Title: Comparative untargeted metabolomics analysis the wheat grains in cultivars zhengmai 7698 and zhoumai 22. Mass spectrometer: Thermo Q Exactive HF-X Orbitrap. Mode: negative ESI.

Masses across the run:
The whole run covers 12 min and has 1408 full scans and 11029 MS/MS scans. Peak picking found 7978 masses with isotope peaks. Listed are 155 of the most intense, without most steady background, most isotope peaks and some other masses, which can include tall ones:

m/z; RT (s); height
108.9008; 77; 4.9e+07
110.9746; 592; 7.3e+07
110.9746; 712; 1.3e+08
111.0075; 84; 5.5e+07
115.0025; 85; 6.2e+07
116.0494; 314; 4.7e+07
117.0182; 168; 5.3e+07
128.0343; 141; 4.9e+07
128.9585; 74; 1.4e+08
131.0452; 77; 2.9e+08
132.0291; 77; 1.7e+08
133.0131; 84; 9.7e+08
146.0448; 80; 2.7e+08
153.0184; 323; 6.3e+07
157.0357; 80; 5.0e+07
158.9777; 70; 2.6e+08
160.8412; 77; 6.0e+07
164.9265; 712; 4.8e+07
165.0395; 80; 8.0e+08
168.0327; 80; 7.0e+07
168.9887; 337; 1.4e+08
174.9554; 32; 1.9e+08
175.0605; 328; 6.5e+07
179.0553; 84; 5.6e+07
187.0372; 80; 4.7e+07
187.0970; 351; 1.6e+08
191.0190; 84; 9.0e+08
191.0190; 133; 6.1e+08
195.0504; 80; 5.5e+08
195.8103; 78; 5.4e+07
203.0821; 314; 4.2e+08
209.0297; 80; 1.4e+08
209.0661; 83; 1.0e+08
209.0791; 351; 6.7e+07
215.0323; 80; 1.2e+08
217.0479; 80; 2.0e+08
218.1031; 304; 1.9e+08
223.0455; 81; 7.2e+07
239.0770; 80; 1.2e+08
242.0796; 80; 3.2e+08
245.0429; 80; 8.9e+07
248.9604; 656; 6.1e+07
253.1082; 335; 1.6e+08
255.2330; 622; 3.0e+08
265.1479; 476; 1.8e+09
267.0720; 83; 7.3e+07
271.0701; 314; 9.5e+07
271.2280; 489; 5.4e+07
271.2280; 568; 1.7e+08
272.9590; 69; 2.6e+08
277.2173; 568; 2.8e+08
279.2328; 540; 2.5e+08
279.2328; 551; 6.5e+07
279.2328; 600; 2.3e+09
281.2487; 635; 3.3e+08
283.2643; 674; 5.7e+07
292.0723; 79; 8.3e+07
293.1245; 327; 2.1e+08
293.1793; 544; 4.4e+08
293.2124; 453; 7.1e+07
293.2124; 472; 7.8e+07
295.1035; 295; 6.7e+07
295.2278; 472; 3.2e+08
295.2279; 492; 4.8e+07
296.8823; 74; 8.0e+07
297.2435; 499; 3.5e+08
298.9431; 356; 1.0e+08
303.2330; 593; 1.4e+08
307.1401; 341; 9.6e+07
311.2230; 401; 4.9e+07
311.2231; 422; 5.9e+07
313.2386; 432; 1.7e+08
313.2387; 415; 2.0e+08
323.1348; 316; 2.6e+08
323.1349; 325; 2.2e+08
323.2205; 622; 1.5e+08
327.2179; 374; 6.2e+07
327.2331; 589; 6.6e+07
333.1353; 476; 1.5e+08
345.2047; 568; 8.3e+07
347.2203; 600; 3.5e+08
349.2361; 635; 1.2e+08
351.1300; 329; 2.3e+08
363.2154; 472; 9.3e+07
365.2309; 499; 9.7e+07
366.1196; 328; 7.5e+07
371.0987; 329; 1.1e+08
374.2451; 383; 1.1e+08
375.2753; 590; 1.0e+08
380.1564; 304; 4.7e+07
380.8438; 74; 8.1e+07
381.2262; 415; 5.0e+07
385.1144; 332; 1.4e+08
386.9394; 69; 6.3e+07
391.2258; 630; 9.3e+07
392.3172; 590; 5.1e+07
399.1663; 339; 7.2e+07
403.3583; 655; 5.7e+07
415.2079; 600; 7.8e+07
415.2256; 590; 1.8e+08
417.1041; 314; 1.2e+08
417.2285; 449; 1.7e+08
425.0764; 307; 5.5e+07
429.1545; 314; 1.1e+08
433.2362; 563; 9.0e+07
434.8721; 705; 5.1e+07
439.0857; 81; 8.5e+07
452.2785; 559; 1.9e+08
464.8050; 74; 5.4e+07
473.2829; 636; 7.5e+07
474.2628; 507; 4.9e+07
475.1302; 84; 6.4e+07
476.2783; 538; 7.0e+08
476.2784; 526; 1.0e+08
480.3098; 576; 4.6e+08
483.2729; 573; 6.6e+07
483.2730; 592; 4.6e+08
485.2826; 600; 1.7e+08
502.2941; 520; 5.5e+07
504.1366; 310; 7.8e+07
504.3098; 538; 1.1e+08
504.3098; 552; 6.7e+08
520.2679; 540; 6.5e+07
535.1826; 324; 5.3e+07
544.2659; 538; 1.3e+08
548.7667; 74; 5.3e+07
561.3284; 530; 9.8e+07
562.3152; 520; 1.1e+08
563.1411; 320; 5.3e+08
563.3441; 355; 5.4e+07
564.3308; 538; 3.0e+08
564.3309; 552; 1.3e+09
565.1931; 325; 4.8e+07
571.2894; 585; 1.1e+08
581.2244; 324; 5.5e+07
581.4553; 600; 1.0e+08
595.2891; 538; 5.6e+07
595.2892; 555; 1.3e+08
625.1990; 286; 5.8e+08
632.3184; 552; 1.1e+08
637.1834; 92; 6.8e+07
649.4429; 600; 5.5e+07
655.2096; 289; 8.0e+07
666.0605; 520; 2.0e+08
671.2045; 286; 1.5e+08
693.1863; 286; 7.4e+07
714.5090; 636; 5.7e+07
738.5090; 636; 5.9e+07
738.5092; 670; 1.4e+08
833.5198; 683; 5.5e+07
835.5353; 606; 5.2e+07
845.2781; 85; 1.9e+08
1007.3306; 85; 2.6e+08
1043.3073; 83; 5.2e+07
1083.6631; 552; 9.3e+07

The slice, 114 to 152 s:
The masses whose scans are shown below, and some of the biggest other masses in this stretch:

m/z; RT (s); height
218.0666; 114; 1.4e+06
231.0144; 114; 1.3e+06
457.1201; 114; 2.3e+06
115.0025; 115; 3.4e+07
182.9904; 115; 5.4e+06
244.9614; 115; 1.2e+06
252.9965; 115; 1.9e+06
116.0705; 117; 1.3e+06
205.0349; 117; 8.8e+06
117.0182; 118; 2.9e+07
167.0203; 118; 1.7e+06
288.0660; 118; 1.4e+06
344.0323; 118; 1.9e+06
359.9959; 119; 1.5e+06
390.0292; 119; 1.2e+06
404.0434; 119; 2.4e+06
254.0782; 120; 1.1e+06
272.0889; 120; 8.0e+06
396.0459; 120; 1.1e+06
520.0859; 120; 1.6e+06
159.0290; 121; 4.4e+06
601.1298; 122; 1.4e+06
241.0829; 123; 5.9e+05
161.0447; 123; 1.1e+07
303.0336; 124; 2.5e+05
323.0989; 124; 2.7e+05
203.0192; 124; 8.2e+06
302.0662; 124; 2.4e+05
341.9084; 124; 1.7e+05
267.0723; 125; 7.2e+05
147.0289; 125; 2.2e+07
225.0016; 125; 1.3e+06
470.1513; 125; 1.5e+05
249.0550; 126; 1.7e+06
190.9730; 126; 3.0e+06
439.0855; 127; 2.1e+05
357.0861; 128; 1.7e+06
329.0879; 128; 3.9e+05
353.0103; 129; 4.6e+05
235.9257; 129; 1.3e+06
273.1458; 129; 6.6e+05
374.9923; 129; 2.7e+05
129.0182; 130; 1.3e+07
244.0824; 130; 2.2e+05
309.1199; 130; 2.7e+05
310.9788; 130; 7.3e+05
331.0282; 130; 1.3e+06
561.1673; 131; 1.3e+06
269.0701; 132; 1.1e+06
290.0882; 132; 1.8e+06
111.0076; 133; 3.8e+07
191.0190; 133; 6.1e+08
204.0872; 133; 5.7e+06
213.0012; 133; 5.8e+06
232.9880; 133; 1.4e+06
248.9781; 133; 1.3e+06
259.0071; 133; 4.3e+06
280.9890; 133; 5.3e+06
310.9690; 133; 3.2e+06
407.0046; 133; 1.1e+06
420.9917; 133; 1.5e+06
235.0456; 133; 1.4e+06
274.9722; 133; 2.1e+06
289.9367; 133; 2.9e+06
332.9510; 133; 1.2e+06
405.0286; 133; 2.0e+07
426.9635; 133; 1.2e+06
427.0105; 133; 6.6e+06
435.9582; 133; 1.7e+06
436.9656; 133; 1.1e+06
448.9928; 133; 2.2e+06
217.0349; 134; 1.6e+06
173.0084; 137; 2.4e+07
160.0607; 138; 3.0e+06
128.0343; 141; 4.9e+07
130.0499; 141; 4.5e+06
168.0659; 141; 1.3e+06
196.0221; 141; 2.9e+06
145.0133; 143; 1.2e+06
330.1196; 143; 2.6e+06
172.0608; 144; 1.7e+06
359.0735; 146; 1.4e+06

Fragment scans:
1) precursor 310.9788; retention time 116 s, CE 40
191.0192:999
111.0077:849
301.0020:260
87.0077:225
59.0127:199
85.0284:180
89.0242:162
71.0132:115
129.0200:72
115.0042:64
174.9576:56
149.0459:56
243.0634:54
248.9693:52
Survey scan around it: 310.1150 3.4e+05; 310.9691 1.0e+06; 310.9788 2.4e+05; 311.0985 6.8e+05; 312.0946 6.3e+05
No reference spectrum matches. Tentative formulas, best first: C10H8BrN4O3- 0.47. The spectrum may be mixed.

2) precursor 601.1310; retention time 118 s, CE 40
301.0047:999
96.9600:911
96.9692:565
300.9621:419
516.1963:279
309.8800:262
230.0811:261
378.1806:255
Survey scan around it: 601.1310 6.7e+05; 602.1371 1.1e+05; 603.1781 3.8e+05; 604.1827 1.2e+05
Reads as inorganic or metal-containing ion. A better scan would help confirm this.

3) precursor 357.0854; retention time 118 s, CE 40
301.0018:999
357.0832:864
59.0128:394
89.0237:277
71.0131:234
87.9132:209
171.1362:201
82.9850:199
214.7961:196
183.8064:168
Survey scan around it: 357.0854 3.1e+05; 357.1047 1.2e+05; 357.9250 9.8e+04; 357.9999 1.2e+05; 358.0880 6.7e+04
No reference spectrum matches. No formula scored well.

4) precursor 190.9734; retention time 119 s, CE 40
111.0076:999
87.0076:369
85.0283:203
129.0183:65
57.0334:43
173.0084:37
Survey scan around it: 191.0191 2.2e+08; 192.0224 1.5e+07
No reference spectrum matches. No formula scored well. The spectrum may be mixed.

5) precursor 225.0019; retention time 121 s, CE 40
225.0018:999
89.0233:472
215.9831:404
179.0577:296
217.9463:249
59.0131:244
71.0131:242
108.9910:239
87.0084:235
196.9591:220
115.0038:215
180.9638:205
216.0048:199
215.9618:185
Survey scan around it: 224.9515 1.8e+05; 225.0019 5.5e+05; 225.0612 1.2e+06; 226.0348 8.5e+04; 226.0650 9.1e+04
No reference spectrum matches. No formula scored well. The spectrum may be mixed.

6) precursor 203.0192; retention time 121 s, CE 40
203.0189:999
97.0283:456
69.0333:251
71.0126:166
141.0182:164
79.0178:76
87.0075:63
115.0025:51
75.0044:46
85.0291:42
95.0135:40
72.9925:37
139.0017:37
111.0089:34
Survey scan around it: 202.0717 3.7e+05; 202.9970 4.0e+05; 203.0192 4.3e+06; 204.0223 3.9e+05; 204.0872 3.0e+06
[M-H]- of C7H8O7; best candidate, uncertain: Daucic acid, O=C(O)C1=CC(O)C(O)C(C(=O)O)O1.
Peak formulas, by exact mass: m/z 69.0333 C4H5O-; m/z 71.0126 C3H3O2-; m/z 72.9925 C2HO3-; m/z 79.0178 C5H3O-; m/z 85.0291 C4H5O2-; m/z 87.0075 C3H3O3-; m/z 95.0135 C5H3O2-; m/z 97.0283 C5H5O2-; m/z 111.0089 C5H3O3- (C2H4O4 lost); m/z 115.0025 C4H3O4- (C3H4O3 lost); m/z 141.0182 C6H5O4- (CH2O3 lost); m/z 203.0189 C7H7O7- (precursor)
Candidates for C7H8O7 [M-H]-, with the chance of each: 0.62 Daucic acid, O=C(O)C1=CC(O)C(O)C(C(=O)O)O1; 0.04 O=C(O)CC(O)C1OC(=O)C(O)=C1O; 0.34 none of these

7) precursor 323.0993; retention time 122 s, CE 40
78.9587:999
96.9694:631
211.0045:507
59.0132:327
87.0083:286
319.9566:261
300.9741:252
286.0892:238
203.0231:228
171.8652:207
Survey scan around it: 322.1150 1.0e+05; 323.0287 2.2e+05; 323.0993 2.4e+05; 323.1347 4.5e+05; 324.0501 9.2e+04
Best ion formula, uncertain: C12H19O10-. A better scan would help confirm this. Much of the strong signal is not assigned to this ion. The spectrum may be mixed.

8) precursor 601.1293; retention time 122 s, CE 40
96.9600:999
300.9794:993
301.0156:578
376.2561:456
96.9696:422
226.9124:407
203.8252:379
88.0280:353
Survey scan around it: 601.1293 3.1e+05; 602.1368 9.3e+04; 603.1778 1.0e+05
Reads as inorganic or metal-containing ion.

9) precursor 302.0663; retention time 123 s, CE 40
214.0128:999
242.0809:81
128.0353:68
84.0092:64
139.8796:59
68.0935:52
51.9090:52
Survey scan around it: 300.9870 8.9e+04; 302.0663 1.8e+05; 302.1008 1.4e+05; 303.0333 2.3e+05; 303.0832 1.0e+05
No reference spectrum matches. Tentative formulas, best first: C15H12NO6- 0.18.

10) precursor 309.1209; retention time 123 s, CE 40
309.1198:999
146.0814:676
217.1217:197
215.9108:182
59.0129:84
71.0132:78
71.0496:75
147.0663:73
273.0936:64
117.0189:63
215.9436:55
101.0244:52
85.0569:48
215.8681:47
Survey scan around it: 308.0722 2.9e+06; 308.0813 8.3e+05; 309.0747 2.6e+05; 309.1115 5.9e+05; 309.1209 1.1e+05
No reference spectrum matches. Tentative formulas, best first: C13H17N4O5- 0.12. The spectrum may be mixed.

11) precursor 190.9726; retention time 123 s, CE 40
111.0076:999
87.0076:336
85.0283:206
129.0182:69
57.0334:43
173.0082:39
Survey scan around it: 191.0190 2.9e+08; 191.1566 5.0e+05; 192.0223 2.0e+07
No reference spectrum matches. No formula scored well. The spectrum may be mixed.

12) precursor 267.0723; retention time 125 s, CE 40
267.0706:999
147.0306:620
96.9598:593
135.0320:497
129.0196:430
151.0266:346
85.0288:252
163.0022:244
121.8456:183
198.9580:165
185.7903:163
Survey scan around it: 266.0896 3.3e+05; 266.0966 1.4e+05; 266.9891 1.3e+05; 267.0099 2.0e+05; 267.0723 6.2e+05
Ion formula C9H15O9-; adduct and structure open. A better scan would help confirm this.

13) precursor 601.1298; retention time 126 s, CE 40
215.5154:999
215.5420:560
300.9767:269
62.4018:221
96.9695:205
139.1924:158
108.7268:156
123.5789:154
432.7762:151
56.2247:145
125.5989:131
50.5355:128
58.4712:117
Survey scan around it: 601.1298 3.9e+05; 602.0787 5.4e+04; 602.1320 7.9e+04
Reads as inorganic or metal-containing ion. A better scan would help confirm this.

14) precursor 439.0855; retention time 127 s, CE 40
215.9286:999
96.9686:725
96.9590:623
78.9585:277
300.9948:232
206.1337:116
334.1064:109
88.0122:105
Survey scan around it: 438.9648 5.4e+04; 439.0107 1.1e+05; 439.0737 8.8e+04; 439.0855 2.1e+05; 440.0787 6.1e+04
Reads as inorganic or metal-containing ion. The spectrum may be mixed.

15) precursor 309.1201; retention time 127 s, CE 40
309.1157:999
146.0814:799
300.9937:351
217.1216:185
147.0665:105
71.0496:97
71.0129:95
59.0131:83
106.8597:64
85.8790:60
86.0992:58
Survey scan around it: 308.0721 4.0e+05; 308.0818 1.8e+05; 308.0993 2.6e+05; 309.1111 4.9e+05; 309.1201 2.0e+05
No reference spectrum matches. No formula scored well. The spectrum may be mixed.

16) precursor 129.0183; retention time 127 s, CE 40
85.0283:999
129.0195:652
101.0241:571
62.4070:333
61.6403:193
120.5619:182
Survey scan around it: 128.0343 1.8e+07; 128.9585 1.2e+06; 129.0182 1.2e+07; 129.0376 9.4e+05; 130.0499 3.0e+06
C5H5O4-; most likely C5H6O4 as [M-H]-. No structure assigned.
Peak formulas, by exact mass: m/z 85.0283 C4H5O2- (CO2 lost); m/z 101.0241 C4H5O3- (CO lost); m/z 129.0195 C5H5O4- (precursor)

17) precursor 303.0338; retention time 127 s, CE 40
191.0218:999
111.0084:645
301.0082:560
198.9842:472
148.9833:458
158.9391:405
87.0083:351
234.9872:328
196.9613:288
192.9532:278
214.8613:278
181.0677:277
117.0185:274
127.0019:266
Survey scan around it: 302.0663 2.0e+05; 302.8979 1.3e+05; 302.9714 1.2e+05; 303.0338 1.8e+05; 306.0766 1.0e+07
Best ion formula, uncertain: C9H12NaO10-. This ion alone may not settle the call. Much of the strong signal is not assigned to this ion. The spectrum may be mixed.

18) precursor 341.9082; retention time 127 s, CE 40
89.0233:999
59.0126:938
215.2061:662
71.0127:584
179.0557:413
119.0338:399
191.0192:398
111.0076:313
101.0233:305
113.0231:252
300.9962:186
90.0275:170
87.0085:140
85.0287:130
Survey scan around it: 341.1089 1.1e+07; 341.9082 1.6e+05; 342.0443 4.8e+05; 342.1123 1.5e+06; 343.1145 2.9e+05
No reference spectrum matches. No formula scored well. The spectrum may be mixed.

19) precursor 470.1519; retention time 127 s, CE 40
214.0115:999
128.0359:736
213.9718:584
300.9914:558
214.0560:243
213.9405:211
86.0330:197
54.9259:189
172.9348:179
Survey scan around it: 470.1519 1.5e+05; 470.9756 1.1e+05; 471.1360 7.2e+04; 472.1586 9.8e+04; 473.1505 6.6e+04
Ion formula C17H28NO14-; adduct and structure open. A better scan would help confirm this.

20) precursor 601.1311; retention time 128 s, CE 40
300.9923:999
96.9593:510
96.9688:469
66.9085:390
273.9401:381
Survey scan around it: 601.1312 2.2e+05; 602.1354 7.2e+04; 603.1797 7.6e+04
Reads as inorganic or metal-containing ion.

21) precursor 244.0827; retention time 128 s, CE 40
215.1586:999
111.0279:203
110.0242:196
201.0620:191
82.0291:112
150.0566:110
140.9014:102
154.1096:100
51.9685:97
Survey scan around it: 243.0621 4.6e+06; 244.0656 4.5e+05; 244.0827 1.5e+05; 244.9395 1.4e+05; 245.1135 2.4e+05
Best ion formula, uncertain: C10H14NO6-. This ion alone may not settle the call. Much of the strong signal is not assigned to this ion. The spectrum may be mixed.

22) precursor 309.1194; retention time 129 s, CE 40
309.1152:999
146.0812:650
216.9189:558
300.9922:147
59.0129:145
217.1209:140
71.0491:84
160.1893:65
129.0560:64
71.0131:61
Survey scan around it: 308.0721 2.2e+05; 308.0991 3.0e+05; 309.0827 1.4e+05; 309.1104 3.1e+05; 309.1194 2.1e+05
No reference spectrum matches. No formula scored well. The spectrum may be mixed.

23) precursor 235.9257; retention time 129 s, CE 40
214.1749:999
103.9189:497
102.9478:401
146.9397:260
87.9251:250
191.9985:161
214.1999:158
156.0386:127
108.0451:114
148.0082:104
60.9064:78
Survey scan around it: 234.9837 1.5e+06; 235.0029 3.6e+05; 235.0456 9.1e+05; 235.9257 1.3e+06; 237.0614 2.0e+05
Reads as inorganic or metal-containing ion. A better scan would help confirm this.

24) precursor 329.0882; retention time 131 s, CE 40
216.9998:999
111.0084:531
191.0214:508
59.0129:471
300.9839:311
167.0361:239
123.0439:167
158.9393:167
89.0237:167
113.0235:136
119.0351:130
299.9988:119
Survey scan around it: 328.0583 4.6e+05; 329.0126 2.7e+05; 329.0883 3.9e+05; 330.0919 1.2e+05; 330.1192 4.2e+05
Best ion formula, uncertain: C14H17O9-. A better scan would help confirm this.

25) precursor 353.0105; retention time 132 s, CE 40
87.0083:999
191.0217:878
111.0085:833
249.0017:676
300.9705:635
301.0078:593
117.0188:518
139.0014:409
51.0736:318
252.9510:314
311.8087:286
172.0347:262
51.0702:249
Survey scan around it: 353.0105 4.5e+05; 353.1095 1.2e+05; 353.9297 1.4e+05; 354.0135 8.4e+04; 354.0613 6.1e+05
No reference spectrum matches. No formula scored well.

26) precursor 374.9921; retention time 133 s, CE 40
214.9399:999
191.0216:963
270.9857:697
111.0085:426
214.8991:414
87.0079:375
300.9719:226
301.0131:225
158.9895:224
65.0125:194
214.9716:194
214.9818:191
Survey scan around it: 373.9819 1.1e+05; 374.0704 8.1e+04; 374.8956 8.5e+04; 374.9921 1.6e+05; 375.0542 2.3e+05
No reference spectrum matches. No formula scored well. The spectrum may be mixed.

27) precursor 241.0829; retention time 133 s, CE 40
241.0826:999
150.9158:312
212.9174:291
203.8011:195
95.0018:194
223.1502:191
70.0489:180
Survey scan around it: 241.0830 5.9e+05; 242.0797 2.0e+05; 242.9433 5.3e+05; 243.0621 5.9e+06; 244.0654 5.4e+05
Best ion formula, uncertain: C10H13N2O5-. This ion alone may not settle the call.

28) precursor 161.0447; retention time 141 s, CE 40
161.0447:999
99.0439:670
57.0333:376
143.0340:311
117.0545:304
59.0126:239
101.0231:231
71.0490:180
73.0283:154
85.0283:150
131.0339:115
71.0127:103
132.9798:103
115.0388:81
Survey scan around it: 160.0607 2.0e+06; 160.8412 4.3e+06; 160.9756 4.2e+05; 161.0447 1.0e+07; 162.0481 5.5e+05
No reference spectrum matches. No formula scored well. Mass differences fit H2O to 143.0340, CH2O to 131.0339, CO2 to 117.0545, C2H4O2 to 101.0231.

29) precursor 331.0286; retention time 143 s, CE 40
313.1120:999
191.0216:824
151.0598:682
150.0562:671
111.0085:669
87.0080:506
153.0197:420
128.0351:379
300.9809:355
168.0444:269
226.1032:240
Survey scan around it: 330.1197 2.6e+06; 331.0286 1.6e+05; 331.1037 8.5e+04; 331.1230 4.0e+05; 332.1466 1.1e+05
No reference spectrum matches. No formula scored well. The spectrum may be mixed.

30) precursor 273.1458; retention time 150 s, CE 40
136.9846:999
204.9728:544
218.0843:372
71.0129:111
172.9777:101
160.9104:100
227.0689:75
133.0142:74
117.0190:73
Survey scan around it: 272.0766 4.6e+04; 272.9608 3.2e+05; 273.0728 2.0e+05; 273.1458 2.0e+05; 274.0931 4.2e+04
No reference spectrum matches. No formula scored well. The spectrum may be mixed.

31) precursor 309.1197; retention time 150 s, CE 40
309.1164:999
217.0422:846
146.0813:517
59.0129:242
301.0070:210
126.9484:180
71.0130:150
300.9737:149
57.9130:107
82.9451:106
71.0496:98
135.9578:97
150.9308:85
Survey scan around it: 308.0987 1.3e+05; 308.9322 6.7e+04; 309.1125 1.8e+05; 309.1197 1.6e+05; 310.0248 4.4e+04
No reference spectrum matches. No formula scored well. The spectrum may be mixed.

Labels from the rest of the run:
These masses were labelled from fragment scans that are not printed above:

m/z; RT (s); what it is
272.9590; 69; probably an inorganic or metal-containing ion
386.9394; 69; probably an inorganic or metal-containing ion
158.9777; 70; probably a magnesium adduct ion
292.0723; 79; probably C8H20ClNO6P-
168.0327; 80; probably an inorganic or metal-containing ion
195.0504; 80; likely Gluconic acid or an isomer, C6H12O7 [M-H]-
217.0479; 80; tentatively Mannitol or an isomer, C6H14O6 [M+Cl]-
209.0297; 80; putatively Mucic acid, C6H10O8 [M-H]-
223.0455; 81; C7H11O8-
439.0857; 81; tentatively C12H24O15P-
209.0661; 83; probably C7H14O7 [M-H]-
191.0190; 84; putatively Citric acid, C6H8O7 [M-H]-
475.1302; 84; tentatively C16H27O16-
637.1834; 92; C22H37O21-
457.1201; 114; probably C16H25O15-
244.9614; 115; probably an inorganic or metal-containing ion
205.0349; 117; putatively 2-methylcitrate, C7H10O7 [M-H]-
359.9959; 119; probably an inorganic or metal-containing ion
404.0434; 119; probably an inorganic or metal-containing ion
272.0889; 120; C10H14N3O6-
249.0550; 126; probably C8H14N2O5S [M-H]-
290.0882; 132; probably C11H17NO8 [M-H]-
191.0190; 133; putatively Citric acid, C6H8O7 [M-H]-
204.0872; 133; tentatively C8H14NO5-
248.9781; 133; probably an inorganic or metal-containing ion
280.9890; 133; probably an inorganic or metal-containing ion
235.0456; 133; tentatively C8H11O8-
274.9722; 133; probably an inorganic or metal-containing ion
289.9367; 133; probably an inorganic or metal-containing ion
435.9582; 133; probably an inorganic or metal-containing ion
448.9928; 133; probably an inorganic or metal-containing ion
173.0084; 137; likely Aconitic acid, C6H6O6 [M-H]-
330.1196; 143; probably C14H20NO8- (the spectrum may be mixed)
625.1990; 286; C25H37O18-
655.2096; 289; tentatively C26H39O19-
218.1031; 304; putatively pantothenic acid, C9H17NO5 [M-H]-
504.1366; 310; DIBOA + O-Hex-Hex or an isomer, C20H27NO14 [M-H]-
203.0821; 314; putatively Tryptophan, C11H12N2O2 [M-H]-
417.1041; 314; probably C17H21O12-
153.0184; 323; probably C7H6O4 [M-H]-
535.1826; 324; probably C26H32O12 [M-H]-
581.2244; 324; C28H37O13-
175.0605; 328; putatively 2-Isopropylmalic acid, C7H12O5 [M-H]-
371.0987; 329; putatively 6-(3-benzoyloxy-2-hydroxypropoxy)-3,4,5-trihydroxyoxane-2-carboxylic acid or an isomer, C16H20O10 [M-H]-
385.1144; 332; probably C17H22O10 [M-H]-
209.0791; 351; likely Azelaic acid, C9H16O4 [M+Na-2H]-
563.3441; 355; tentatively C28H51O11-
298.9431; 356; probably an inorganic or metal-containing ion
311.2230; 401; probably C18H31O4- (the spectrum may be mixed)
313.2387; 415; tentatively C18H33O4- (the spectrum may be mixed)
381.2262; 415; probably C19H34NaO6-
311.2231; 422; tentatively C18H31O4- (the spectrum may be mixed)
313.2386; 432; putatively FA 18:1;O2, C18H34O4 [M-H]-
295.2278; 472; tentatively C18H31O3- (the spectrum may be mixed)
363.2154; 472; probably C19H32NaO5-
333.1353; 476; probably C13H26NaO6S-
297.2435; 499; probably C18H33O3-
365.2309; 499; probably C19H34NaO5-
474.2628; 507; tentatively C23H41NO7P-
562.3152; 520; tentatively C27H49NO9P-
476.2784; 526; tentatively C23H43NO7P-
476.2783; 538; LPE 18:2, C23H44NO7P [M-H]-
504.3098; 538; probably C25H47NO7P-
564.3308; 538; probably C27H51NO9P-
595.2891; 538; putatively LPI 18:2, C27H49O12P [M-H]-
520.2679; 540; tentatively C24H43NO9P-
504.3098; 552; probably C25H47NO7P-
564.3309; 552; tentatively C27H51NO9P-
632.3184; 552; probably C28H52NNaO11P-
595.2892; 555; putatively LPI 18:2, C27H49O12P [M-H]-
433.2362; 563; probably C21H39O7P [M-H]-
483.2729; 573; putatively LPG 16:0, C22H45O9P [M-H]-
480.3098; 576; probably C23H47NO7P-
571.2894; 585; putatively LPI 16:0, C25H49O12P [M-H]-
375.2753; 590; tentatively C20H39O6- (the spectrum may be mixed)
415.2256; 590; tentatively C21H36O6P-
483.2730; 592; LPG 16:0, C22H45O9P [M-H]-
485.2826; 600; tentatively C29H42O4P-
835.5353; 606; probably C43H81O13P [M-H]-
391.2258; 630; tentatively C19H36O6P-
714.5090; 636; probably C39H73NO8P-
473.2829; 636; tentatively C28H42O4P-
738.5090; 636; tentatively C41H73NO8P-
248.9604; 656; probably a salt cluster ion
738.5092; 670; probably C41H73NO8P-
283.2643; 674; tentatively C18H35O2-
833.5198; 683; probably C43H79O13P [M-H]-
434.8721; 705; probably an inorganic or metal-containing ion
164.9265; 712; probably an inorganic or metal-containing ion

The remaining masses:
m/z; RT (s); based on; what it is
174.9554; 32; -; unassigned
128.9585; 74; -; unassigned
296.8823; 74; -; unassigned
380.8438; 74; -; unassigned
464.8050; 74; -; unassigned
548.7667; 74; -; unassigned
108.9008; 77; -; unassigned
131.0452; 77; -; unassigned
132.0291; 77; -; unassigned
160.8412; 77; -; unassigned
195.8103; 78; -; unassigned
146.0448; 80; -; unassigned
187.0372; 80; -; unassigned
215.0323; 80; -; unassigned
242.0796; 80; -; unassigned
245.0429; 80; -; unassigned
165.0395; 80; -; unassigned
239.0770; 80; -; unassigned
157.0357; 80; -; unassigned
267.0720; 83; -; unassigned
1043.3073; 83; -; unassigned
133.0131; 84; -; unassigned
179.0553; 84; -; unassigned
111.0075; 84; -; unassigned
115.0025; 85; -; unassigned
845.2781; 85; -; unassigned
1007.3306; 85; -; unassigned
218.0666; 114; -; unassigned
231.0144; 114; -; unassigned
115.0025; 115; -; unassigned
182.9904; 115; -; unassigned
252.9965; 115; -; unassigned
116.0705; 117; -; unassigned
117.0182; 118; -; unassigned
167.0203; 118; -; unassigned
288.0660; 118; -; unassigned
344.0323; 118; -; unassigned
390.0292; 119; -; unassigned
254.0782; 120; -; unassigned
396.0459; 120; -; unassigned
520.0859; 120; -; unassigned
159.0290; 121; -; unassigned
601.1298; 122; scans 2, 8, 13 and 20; probably an inorganic or metal-containing ion
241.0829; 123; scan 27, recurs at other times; tentatively C10H13N2O5- (perhaps background, or a peak's tail)
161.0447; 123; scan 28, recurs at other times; unassigned (perhaps background, or a peak's tail)
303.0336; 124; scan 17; tentatively C9H12NaO10- (the spectrum may be mixed)
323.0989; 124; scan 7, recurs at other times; tentatively C12H19O10- (the spectrum may be mixed) (perhaps background, or a peak's tail)
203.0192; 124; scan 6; tentatively Daucic acid, C7H8O7 [M-H]-
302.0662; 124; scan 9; unassigned
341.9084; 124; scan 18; unassigned
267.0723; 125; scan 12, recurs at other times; probably C9H15O9- (perhaps background, or a peak's tail)
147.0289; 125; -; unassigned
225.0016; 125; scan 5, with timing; probably [M+Na-2H]- of the molecule that gives 203.0192 (tentatively Daucic acid)
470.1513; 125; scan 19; probably C17H28NO14-
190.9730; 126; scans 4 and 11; unassigned
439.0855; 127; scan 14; probably an inorganic or metal-containing ion
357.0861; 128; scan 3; unassigned
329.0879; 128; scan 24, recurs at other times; tentatively C14H17O9- (perhaps background, or a peak's tail)
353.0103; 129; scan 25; unassigned
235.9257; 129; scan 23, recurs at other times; probably an inorganic or metal-containing ion (perhaps background, or a peak's tail)
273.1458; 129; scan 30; unassigned
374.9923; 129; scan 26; unassigned
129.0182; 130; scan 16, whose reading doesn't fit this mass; unassigned
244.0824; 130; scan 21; tentatively C10H14NO6- (the spectrum may be mixed)
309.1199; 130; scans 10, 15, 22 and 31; unassigned
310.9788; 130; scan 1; unassigned
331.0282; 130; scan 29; unassigned
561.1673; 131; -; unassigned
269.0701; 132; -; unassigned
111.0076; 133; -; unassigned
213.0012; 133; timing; probably [M+Na-2H]- of the molecule that gives 191.0190 (putatively Citric acid)
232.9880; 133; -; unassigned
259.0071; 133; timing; probably [M-H+HCOONa]- of the molecule that gives 191.0190 (putatively Citric acid)
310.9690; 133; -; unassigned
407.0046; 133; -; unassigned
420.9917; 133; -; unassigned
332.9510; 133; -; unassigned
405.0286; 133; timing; probably [2M+Na-2H]- of the molecule that gives 191.0190 (putatively Citric acid)
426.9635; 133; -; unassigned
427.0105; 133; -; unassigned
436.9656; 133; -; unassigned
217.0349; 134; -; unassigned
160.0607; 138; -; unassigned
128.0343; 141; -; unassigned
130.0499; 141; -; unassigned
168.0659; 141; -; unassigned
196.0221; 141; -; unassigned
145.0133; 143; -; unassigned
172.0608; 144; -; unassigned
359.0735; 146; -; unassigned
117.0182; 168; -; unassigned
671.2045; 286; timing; probably [M+HCOO]- of the molecule that gives 625.1990 (C25H38O18)
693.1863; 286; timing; probably [M-H+HCOONa]- of the molecule that gives 625.1990 (C25H38O18)
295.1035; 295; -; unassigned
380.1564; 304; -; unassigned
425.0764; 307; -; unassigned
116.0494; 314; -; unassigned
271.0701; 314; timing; probably [M-H+HCOONa]- of the molecule that gives 203.0821 (putatively Tryptophan)
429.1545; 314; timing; probably [2M+Na-2H]- of the molecule that gives 203.0821 (putatively Tryptophan)
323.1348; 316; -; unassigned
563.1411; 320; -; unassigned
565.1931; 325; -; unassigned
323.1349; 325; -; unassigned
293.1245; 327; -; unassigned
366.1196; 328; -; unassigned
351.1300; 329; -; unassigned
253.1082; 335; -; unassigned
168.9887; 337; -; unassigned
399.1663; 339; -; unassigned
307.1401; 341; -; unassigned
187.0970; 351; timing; probably [M-H]- of the molecule that gives 209.0791 (likely Azelaic acid)
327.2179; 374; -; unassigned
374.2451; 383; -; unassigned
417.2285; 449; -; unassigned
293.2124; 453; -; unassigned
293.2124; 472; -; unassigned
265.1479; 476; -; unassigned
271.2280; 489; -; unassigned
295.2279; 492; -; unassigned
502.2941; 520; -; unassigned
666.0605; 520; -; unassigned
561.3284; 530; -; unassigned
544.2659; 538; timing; probably [M-H+HCOONa]- of the molecule that gives 476.2783 (LPE 18:2)
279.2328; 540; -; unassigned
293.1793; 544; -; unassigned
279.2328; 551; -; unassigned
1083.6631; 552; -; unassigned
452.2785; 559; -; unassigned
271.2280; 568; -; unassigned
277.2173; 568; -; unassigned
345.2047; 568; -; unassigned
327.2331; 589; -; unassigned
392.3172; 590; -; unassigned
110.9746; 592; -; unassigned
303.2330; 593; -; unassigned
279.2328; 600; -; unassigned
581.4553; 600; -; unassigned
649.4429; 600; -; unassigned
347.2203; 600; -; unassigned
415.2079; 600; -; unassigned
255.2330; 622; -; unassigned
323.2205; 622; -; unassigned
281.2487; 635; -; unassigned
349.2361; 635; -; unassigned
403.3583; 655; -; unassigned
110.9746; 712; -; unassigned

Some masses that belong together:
- At 124 s, 2 masses probably come from one molecule, tentatively Daucic acid (C7H8O7): 203.0192 [M-H]- and 225.0016 [M+Na-2H]-.
- At 133 s, 4 masses probably come from one molecule, putatively Citric acid (C6H8O7): 191.0190 [M-H]-, 213.0012 [M+Na-2H]-, 259.0071 [M-H+HCOONa]- and 405.0286 [2M+Na-2H]-.
- At 286 s, 3 masses probably come from one molecule, C25H38O18: 625.1990 [M-H]-, 671.2045 [M+HCOO]- and 693.1863 [M-H+HCOONa]-.
- At 314 s, 3 masses probably come from one molecule, putatively Tryptophan (C11H12N2O2): 203.0821 [M-H]-, 271.0701 [M-H+HCOONa]- and 429.1545 [2M+Na-2H]-.
- At 351 s, 2 masses probably come from one molecule, likely Azelaic acid (C9H16O4): 209.0791 [M+Na-2H]- and 187.0970 [M-H]-.
- At 538 s, 2 masses probably come from one molecule, LPE 18:2 (C23H44NO7P): 476.2783 [M-H]- and 544.2659 [M-H+HCOONa]-.